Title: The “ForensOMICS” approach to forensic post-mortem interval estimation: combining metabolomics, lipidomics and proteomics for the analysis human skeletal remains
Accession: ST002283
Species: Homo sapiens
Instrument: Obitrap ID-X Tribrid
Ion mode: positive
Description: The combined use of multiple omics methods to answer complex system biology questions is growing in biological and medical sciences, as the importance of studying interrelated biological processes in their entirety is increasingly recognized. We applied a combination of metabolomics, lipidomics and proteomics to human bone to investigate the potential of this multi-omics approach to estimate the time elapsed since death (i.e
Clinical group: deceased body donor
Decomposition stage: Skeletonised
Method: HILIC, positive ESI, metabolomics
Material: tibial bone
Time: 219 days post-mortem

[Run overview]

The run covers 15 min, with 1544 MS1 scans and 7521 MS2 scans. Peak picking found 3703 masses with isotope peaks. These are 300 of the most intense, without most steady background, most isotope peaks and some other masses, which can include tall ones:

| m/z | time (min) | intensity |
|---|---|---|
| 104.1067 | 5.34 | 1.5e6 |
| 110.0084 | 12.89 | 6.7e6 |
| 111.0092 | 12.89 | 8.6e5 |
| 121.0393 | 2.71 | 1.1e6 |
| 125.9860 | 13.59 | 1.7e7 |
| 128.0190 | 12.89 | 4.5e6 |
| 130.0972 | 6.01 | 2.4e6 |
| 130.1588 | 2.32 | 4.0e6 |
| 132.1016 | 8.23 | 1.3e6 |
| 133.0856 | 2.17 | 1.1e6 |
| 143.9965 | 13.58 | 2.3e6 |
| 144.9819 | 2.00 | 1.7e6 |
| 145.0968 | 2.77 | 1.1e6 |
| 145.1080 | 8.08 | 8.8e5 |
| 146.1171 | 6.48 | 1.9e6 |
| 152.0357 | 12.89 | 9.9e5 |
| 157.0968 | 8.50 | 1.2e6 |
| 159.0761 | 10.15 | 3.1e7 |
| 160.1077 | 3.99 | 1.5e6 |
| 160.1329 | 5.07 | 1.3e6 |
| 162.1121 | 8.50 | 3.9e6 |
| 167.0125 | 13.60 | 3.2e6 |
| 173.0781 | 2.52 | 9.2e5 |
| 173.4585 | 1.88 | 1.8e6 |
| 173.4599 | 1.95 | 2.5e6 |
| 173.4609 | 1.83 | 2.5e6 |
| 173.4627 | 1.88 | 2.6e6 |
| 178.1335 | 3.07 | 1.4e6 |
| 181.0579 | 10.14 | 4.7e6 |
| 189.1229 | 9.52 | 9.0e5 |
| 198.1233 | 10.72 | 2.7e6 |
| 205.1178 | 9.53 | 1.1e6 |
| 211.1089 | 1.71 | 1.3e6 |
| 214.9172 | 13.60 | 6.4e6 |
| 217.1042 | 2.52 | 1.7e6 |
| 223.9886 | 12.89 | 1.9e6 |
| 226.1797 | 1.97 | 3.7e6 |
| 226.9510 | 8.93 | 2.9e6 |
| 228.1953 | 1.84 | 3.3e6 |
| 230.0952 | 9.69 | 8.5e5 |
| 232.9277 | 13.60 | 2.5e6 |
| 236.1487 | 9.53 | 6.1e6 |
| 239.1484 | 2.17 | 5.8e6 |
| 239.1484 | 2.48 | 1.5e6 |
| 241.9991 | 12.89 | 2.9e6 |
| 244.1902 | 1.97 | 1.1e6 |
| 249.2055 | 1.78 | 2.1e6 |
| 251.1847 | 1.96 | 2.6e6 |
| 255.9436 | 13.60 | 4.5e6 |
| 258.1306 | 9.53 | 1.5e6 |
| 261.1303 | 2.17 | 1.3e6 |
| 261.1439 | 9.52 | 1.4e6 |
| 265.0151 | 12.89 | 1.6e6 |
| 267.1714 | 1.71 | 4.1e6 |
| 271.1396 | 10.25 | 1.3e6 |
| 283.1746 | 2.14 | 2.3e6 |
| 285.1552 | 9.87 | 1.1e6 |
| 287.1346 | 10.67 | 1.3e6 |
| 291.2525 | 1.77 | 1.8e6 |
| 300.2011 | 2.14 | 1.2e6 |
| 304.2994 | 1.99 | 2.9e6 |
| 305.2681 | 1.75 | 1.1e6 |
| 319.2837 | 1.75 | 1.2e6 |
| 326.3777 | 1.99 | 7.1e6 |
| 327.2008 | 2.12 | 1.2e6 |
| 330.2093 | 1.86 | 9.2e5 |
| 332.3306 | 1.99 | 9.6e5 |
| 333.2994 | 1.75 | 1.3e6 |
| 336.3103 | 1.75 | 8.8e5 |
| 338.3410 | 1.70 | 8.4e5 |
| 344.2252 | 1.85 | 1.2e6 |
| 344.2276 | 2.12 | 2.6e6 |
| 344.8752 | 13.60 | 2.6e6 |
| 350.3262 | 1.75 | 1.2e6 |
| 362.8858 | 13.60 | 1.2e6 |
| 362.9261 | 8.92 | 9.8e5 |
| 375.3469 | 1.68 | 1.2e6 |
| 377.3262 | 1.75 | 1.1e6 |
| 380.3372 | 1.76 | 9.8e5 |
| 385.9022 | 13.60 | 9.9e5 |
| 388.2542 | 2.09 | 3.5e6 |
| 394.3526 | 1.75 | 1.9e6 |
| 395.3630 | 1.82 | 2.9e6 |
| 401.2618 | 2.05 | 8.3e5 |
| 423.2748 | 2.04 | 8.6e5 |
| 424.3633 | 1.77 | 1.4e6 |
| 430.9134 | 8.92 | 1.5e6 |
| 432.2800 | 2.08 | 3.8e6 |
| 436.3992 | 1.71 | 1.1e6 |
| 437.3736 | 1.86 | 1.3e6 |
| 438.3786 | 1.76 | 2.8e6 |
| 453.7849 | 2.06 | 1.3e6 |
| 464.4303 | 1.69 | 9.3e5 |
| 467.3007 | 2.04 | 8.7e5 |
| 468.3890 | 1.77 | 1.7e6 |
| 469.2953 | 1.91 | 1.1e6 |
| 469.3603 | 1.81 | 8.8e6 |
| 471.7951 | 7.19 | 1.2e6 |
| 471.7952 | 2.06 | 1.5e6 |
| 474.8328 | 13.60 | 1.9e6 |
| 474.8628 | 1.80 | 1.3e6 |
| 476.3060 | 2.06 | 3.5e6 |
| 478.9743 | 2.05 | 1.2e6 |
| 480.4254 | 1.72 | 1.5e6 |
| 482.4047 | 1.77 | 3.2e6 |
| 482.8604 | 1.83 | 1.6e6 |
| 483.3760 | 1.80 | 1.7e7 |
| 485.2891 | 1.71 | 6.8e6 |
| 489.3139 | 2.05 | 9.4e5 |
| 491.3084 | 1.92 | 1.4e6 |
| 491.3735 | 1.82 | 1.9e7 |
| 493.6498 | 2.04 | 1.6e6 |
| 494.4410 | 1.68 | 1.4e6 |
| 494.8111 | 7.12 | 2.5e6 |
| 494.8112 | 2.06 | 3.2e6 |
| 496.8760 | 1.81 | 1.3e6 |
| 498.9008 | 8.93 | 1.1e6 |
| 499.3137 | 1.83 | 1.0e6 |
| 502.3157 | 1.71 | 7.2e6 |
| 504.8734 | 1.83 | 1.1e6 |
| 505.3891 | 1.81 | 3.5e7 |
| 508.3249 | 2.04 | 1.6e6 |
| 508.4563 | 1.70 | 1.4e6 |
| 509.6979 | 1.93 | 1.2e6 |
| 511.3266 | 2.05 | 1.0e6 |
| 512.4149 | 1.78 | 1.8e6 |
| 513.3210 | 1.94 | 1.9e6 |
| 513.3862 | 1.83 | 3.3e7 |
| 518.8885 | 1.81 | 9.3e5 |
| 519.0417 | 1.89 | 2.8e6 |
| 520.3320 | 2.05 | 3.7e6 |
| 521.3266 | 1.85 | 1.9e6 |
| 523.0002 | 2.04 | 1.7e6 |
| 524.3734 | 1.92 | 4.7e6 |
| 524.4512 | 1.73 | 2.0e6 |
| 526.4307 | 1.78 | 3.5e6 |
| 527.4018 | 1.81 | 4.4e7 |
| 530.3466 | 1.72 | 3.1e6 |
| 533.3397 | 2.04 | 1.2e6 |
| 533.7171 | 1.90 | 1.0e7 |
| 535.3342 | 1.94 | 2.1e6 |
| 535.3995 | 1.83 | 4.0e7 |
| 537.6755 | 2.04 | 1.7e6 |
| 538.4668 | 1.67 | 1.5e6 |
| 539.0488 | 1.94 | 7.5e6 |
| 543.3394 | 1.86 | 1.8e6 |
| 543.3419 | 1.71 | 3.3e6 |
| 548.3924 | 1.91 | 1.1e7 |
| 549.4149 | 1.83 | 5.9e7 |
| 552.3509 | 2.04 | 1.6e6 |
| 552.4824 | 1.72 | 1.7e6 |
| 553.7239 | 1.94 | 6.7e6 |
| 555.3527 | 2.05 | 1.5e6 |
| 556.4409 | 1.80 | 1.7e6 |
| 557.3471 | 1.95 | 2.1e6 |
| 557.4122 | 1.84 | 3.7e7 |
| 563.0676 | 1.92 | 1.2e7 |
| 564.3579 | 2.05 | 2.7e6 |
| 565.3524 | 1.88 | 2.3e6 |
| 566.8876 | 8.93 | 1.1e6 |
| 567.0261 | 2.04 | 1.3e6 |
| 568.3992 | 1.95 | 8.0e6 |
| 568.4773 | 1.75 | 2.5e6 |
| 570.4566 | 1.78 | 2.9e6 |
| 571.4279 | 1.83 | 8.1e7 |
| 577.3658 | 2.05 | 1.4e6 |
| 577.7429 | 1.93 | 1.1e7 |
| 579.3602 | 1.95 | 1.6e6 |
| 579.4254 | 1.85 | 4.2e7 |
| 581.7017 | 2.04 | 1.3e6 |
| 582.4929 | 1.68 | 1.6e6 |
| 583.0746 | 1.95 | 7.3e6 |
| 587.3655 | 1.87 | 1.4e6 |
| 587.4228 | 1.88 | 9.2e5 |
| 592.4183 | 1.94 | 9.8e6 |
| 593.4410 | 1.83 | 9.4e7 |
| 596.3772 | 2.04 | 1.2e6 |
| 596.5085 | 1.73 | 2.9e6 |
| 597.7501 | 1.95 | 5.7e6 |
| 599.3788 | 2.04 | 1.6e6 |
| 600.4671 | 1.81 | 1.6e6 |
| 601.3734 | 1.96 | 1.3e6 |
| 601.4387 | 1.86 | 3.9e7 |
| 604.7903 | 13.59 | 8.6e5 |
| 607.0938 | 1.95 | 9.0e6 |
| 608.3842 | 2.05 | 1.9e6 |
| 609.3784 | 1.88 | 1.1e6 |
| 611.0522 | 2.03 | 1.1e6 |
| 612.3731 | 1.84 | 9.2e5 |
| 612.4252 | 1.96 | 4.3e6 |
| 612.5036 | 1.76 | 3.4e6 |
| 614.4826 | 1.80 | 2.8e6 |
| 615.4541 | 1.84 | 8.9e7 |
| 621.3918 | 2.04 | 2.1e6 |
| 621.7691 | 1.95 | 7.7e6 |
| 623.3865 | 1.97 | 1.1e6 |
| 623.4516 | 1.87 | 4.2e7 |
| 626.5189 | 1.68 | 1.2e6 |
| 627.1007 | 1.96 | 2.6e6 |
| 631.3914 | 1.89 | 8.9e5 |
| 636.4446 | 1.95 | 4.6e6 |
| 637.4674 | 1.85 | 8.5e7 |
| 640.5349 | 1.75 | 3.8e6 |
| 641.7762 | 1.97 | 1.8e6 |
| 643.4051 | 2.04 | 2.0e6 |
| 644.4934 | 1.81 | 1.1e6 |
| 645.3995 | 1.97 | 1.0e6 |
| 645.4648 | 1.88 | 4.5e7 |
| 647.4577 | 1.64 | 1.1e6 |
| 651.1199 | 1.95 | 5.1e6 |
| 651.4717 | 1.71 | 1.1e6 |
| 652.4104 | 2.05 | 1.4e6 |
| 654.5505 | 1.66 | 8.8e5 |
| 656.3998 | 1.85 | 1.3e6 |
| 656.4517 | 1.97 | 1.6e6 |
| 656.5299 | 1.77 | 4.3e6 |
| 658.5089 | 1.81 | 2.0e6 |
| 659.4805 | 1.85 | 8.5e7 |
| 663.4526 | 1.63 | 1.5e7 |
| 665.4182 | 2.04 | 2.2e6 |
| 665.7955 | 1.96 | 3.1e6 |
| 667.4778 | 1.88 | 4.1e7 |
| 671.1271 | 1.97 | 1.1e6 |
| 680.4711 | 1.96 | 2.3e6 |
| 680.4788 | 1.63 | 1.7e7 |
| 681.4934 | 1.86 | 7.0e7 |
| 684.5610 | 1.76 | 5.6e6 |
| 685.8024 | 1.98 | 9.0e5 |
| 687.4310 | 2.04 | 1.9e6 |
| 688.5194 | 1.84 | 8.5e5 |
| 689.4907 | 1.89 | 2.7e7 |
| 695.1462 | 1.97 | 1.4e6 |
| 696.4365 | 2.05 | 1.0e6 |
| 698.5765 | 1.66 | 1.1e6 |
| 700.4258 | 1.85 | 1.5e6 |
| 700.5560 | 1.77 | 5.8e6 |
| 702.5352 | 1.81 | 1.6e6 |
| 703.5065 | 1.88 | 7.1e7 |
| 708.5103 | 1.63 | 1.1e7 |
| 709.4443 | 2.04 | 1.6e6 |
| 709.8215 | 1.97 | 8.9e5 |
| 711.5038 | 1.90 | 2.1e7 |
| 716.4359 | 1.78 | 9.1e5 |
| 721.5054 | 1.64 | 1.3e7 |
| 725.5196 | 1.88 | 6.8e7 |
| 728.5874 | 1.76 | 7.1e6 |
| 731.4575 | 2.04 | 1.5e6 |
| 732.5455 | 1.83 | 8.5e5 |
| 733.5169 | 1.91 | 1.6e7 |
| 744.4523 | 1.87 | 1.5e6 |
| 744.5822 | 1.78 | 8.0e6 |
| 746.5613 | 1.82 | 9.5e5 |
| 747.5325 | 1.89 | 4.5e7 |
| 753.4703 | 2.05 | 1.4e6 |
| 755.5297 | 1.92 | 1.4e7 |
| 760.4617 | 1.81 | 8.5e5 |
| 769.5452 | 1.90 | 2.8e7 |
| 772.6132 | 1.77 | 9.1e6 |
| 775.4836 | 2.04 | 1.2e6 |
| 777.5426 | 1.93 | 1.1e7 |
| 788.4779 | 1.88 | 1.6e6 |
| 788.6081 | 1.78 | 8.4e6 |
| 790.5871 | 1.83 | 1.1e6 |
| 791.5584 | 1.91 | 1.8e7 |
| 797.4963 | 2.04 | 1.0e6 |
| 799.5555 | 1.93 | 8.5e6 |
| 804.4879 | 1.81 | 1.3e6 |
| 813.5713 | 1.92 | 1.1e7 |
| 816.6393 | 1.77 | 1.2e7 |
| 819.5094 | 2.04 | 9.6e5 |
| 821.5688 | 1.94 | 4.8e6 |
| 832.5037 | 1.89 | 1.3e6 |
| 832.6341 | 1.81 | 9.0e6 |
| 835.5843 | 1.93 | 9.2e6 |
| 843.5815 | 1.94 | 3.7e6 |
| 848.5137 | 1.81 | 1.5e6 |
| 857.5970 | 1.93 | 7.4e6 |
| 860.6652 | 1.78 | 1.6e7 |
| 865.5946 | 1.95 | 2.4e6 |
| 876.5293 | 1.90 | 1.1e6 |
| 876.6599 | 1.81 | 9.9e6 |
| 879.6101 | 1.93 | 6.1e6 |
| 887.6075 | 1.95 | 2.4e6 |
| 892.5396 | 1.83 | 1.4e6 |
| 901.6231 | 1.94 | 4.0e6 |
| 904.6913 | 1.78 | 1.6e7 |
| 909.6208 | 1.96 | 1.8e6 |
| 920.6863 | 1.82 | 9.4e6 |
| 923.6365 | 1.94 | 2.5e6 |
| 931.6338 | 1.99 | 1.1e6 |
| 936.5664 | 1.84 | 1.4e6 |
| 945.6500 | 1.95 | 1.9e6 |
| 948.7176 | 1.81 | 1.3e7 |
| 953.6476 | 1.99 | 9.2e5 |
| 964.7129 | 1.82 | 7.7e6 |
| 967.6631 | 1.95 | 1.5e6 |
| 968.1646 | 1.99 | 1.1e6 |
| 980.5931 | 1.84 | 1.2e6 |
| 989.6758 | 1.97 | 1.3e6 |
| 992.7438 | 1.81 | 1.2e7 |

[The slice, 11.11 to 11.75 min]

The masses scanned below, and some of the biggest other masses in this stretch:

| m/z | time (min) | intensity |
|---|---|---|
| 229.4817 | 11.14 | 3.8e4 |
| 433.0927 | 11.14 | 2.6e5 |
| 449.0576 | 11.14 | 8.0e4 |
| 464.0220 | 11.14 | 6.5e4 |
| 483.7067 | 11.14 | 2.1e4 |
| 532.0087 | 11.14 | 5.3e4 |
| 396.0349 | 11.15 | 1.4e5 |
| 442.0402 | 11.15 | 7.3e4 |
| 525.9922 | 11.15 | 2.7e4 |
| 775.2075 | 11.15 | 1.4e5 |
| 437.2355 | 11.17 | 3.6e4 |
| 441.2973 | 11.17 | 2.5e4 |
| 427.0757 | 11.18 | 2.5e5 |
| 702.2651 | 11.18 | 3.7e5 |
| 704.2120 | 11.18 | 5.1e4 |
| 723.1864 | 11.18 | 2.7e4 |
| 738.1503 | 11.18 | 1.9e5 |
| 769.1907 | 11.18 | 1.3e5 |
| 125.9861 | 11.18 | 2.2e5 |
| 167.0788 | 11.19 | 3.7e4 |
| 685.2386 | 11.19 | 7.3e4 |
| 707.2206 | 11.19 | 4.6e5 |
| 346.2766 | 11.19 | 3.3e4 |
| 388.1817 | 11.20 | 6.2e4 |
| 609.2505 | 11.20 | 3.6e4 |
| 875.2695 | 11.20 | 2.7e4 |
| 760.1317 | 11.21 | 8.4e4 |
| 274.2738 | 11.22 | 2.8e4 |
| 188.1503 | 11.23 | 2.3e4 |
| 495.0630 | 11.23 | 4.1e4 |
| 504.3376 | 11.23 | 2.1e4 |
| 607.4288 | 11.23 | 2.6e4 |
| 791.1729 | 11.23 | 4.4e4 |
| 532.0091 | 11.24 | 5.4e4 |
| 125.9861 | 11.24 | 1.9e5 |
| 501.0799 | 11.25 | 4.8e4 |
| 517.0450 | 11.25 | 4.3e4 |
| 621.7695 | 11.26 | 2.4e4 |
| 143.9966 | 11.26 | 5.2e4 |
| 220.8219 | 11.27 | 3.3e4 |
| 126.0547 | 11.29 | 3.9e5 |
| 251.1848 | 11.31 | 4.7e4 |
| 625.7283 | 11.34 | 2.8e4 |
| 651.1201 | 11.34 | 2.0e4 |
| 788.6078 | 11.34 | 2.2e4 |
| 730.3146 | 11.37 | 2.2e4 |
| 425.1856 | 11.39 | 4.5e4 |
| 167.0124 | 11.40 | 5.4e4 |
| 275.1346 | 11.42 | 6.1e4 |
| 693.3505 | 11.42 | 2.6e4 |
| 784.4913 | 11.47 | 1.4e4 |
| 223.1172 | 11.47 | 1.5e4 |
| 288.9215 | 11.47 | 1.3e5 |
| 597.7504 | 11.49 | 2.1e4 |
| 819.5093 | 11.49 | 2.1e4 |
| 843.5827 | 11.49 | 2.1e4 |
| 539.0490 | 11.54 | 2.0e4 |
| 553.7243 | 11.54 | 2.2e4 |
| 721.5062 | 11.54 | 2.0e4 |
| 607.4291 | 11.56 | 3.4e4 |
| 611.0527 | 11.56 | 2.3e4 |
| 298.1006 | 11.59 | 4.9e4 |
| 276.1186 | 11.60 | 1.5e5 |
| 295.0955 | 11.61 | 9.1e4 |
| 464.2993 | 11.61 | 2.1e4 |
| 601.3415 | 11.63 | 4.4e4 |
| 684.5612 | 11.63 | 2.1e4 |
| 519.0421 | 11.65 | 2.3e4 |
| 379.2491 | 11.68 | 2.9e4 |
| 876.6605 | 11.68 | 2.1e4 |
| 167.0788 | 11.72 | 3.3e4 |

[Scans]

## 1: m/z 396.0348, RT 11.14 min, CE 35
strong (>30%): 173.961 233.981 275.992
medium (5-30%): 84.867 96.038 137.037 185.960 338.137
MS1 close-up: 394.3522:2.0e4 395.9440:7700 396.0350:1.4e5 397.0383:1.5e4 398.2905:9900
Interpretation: Reads as inorganic or metal-containing ion. A better scan would help confirm this. (p = 0.78)

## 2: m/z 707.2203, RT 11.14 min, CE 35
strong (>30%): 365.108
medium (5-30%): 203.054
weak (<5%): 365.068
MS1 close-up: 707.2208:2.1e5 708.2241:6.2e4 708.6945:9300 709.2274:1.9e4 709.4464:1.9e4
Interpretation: Ion formula probably C24H44NaO22+.

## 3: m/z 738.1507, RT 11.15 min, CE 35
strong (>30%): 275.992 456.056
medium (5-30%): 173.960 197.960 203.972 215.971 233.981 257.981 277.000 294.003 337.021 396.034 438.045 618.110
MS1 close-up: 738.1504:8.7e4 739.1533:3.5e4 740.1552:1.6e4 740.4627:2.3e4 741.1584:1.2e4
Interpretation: Ranked ion formulas (unconfirmed): C23H38N3O20P2+ 0.57. Top candidate: [M+H]+ of C23H37N3O20P2. Assuming C23H38N3O20P2+: assigned product ions: 337.021 C13H10N2O7P+, 277.000 C11H6N2O5P+, 275.992 C7H8N3O5P2+, 257.981 C7H6N3O4P2+, 233.981 C5H6N3O4P2+, 215.971 C5H4N3O3P2+, 203.972 C4H4N3O3P2+.

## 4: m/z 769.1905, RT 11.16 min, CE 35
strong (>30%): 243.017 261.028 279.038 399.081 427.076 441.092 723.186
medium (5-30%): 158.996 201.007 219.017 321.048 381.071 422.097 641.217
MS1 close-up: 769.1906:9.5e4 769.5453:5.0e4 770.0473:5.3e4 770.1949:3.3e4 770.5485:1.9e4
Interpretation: Neutral losses: CH2O2 to 723.186.

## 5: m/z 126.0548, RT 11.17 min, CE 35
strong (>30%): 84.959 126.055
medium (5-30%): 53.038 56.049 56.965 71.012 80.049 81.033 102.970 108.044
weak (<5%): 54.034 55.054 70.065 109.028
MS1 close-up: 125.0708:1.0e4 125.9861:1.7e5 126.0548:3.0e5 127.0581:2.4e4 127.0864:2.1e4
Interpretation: C6H8NO2+; most likely C6H7NO2 as [M+H]+. No structure assigned.

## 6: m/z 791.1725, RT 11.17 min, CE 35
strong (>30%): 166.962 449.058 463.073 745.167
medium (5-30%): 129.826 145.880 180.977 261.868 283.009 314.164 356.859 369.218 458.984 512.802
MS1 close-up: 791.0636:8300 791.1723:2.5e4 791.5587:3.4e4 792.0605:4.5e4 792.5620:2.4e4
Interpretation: Neutral losses: CH2O2 to 745.167. The spectrum may be mixed.

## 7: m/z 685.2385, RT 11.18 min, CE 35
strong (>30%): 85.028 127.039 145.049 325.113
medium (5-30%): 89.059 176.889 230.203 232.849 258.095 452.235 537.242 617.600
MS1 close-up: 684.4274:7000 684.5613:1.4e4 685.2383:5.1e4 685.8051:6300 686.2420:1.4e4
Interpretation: Elutes with scan 2, and together they fit one molecule, C24H44O22, as [M+Na]+ there and [M+H]+ here. So this ion is probably C24H45O22+.
Peak formulas, by exact mass:
85.028 = C4H5O2+
89.059 = C4H9O2+
127.039 = C6H7O3+
145.049 = C6H9O4+
325.113 = C12H21O10+

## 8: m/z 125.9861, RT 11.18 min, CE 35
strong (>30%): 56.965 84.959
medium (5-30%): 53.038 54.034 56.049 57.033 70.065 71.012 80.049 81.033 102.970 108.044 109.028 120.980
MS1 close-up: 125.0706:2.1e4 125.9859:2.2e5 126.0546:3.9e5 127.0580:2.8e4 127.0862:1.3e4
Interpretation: Probably not a sample metabolite as such: calcium adduct ion, CaC3H4NO2+. (p = 0.65) The spectrum may be mixed.

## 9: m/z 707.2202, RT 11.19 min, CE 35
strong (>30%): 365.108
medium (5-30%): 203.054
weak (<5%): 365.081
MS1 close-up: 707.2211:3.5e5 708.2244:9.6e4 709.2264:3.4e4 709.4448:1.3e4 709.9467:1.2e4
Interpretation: Ion formula probably C24H44NaO22+.

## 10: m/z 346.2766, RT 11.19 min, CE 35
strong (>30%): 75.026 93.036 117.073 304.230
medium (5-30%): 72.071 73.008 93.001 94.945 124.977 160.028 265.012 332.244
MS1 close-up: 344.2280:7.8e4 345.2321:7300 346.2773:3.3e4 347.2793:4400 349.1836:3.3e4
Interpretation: Neutral losses: C3H6 to 304.230. Ranked ion formulas (unconfirmed): C19H40NO2S+ 0.16.

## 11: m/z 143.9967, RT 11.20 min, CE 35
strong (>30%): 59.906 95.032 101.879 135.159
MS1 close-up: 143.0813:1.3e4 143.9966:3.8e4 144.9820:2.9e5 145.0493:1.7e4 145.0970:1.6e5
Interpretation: Reads as inorganic or metal-containing ion. A better scan would help confirm this. (p = 0.78)

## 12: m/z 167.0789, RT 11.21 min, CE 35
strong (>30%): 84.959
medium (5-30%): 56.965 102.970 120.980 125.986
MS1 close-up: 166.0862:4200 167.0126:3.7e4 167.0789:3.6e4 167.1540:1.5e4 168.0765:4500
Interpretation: Reads as inorganic or metal-containing ion. (p = 0.80) The spectrum may be mixed.

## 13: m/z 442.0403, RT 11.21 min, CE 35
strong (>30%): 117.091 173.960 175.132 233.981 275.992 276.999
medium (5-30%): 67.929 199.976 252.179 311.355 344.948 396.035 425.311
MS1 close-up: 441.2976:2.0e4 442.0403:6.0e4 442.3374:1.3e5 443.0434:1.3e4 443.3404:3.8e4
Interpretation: Unknown. The spectrum may be mixed.

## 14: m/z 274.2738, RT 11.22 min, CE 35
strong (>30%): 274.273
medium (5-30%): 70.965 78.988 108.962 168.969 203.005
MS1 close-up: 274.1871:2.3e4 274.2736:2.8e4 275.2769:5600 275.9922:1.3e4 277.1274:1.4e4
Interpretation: Ion formula probably C16H36NO2+.

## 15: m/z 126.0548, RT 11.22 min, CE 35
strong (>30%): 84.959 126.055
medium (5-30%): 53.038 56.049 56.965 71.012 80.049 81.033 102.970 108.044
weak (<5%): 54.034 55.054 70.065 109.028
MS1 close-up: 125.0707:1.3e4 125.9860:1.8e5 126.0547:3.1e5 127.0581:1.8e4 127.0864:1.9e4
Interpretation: C6H8NO2+; most likely C6H7NO2 as [M+H]+. No structure assigned.

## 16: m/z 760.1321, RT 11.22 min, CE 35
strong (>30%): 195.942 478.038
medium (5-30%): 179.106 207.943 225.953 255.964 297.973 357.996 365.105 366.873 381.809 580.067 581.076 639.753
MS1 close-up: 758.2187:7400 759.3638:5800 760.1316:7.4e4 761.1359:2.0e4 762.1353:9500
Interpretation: Neutral losses: C6H12O6 to 580.067.

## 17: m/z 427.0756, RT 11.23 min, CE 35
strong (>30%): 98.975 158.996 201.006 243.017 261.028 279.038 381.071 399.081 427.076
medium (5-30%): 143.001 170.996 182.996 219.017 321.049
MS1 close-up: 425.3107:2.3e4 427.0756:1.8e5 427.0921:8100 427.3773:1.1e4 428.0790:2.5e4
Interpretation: Reads as metal adduct ion. (p = 0.58)

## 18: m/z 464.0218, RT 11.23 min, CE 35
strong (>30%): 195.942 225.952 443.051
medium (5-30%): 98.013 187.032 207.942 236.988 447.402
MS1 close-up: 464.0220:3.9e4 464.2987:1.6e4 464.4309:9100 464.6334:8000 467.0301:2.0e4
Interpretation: Reads as inorganic or metal-containing ion. A better scan would help confirm this. (p = 0.78)

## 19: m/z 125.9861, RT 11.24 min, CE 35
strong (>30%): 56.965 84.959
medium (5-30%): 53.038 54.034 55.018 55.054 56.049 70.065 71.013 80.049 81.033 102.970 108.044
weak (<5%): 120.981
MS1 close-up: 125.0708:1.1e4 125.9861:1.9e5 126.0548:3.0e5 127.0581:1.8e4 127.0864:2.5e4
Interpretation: Probably not a sample metabolite as such: calcium adduct ion, CaC3H4NO2+. (p = 0.65) The spectrum may be mixed.

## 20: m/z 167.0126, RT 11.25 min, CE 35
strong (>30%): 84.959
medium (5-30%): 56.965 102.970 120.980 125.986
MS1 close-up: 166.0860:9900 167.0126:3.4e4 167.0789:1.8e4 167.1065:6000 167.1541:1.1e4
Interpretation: Reads as inorganic or metal-containing ion. (p = 0.80) The spectrum may be mixed.

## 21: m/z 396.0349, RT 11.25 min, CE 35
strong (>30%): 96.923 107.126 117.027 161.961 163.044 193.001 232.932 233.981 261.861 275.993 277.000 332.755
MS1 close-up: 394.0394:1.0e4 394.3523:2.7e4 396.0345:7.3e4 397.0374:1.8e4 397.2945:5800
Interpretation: Reads as inorganic or metal-containing ion. A better scan would help confirm this. (p = 0.78)

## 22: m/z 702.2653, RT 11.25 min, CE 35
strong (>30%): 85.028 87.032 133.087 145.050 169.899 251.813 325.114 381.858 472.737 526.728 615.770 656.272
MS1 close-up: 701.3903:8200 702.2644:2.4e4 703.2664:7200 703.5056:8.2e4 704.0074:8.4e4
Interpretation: Appears at about the same time as scan 2, and the two masses fit one molecule, C24H44O22, as [M+Na]+ there and [M+NH4]+ here. The ion is then C24H48NO22+.

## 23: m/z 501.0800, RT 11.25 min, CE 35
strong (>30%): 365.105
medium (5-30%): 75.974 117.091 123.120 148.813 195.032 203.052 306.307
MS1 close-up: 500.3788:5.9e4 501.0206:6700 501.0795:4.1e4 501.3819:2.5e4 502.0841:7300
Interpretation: Ranked ion formulas (unconfirmed): C19H21N2O12S+ 0.10.

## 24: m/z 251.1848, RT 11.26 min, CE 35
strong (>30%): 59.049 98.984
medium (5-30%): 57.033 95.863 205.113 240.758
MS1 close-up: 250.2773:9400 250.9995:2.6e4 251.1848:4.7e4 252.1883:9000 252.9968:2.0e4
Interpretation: C12H27O5+; most likely C12H26O5 as [M+H]+. No structure assigned. Some main peaks are unassigned, so the spectrum may be mixed.

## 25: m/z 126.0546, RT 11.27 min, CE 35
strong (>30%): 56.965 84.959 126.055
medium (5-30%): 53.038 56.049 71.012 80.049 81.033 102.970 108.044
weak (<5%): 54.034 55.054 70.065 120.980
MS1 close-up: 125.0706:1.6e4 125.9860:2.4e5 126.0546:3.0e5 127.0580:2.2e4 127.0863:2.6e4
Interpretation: C6H8NO2+; most likely C6H7NO2 as [M+H]+. No structure assigned.

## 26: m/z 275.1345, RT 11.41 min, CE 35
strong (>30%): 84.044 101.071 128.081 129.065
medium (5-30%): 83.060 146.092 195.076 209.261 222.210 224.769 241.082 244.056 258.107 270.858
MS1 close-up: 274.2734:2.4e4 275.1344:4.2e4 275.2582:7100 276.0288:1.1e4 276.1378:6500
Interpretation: C10H19N4O5+; most likely C10H18N4O5 as [M+H]+. No structure assigned. (p = 0.95).
Peak formulas, by exact mass:
83.060 = C4H7N2+ (loss of C6H12N2O5)
84.044 = C4H6NO+ (loss of C6H13N3O4)
101.071 = C4H9N2O+ (loss of C6H10N2O4)
128.081 = C5H10N3O+ (loss of C5H9NO4)
129.065 = C5H9N2O2+ (loss of C5H10N2O3)
146.092 = C5H12N3O2+ (loss of C5H7NO3)
195.076 = C9H11N2O3+
258.107 = C10H16N3O5+ (loss of NH3)

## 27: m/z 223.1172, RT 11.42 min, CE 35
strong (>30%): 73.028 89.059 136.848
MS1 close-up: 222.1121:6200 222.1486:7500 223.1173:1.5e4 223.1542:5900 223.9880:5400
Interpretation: Ion formula C9H19O6+; adduct and structure open. (p = 0.98).
Peak formulas, by exact mass:
73.028 = C3H5O2+ (loss of C6H14O4)
89.059 = C4H9O2+ (loss of C5H10O4)

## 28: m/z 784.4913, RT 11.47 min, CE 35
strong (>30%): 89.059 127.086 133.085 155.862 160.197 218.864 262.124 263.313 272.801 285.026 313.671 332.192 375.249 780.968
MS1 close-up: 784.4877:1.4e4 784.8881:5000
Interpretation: Ion formula probably C34H74NO18+. A better scan would help confirm this. Some main peaks are unassigned, so the spectrum may be mixed.

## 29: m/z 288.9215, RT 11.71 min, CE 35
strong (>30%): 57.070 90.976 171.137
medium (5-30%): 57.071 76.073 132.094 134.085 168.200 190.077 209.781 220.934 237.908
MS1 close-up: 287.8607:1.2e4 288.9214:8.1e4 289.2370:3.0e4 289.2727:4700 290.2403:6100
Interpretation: Not annotated.

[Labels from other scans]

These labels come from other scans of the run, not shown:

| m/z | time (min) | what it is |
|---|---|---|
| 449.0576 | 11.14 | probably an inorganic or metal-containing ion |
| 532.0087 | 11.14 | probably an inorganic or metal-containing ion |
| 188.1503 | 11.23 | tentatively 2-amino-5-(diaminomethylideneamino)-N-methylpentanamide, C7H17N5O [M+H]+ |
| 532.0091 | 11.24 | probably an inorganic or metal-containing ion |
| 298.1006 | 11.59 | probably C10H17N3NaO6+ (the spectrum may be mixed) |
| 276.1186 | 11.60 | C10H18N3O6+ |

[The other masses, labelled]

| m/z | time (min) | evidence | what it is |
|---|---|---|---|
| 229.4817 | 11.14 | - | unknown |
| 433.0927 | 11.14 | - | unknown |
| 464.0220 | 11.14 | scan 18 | probably an inorganic or metal-containing ion |
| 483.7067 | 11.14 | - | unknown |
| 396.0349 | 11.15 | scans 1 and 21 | probably an inorganic or metal-containing ion |
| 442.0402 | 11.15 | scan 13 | unknown |
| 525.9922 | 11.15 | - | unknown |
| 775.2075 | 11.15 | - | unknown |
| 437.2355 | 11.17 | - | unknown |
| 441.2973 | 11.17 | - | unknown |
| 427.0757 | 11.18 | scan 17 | probably a metal adduct ion |
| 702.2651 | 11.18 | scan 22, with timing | probably [M+NH4]+ of the molecule that gives 707.2206 (tentatively C24H44O22) |
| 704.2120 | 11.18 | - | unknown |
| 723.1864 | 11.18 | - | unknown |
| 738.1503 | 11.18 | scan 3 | unknown |
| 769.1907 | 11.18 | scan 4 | unknown |
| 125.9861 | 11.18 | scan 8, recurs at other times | probably a calcium adduct ion (perhaps background, or a peak's tail) |
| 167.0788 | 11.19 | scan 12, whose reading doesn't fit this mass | unknown |
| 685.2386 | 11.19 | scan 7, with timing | probably [M+H]+ of the molecule that gives 707.2206 (tentatively C24H44O22) |
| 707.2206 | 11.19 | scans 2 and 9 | tentatively C24H44NaO22+, which with 685.2386 and 702.2651 fits [M+Na]+ of C24H44O22 |
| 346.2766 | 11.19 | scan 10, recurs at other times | unknown (perhaps background, or a peak's tail) |
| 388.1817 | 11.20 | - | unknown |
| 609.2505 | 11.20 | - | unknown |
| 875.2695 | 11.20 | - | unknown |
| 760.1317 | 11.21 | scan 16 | unknown |
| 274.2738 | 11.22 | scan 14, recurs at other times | tentatively C16H36NO2+ (perhaps background, or a peak's tail) |
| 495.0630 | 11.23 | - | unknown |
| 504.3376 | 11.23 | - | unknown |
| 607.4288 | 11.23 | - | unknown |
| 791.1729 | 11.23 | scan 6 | unknown |
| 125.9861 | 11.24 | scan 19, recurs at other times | probably a calcium adduct ion (perhaps background, or a peak's tail) |
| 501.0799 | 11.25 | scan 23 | unknown |
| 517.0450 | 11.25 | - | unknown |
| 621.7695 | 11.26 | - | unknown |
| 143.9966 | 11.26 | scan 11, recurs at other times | probably an inorganic or metal-containing ion (perhaps background, or a peak's tail) |
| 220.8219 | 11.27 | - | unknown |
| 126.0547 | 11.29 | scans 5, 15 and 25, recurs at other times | probably C6H7NO2 [M+H]+ (perhaps background, or a peak's tail) |
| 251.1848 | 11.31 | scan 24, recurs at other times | probably C12H26O5 [M+H]+ (the spectrum may be mixed) (perhaps background, or a peak's tail) |
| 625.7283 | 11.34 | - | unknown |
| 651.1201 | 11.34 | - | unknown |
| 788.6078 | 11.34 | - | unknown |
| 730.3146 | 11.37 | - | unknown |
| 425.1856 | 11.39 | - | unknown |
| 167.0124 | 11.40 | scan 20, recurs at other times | probably an inorganic or metal-containing ion (perhaps background, or a peak's tail) |
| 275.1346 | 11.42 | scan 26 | probably C10H18N4O5 [M+H]+ |
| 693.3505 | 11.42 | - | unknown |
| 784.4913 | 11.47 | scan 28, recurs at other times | tentatively C34H74NO18+ (the spectrum may be mixed) (perhaps background, or a peak's tail) |
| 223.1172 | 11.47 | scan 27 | C9H19O6+ |
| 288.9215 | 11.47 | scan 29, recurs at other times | unknown (perhaps background, or a peak's tail) |
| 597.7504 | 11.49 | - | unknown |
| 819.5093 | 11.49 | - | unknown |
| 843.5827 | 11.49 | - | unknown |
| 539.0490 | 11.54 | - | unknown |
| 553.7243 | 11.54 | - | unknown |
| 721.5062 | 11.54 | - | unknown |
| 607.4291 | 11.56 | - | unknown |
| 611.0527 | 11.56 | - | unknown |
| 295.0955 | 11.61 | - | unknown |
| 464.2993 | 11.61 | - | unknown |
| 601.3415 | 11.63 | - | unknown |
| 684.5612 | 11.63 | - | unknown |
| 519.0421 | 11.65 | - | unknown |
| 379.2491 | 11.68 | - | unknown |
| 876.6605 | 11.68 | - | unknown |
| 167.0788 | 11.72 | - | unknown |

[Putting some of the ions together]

- At 11.19 min, 3 masses probably come from one molecule, C24H44O22: 707.2206 [M+Na]+, 685.2386 [M+H]+ and 702.2651 [M+NH4]+.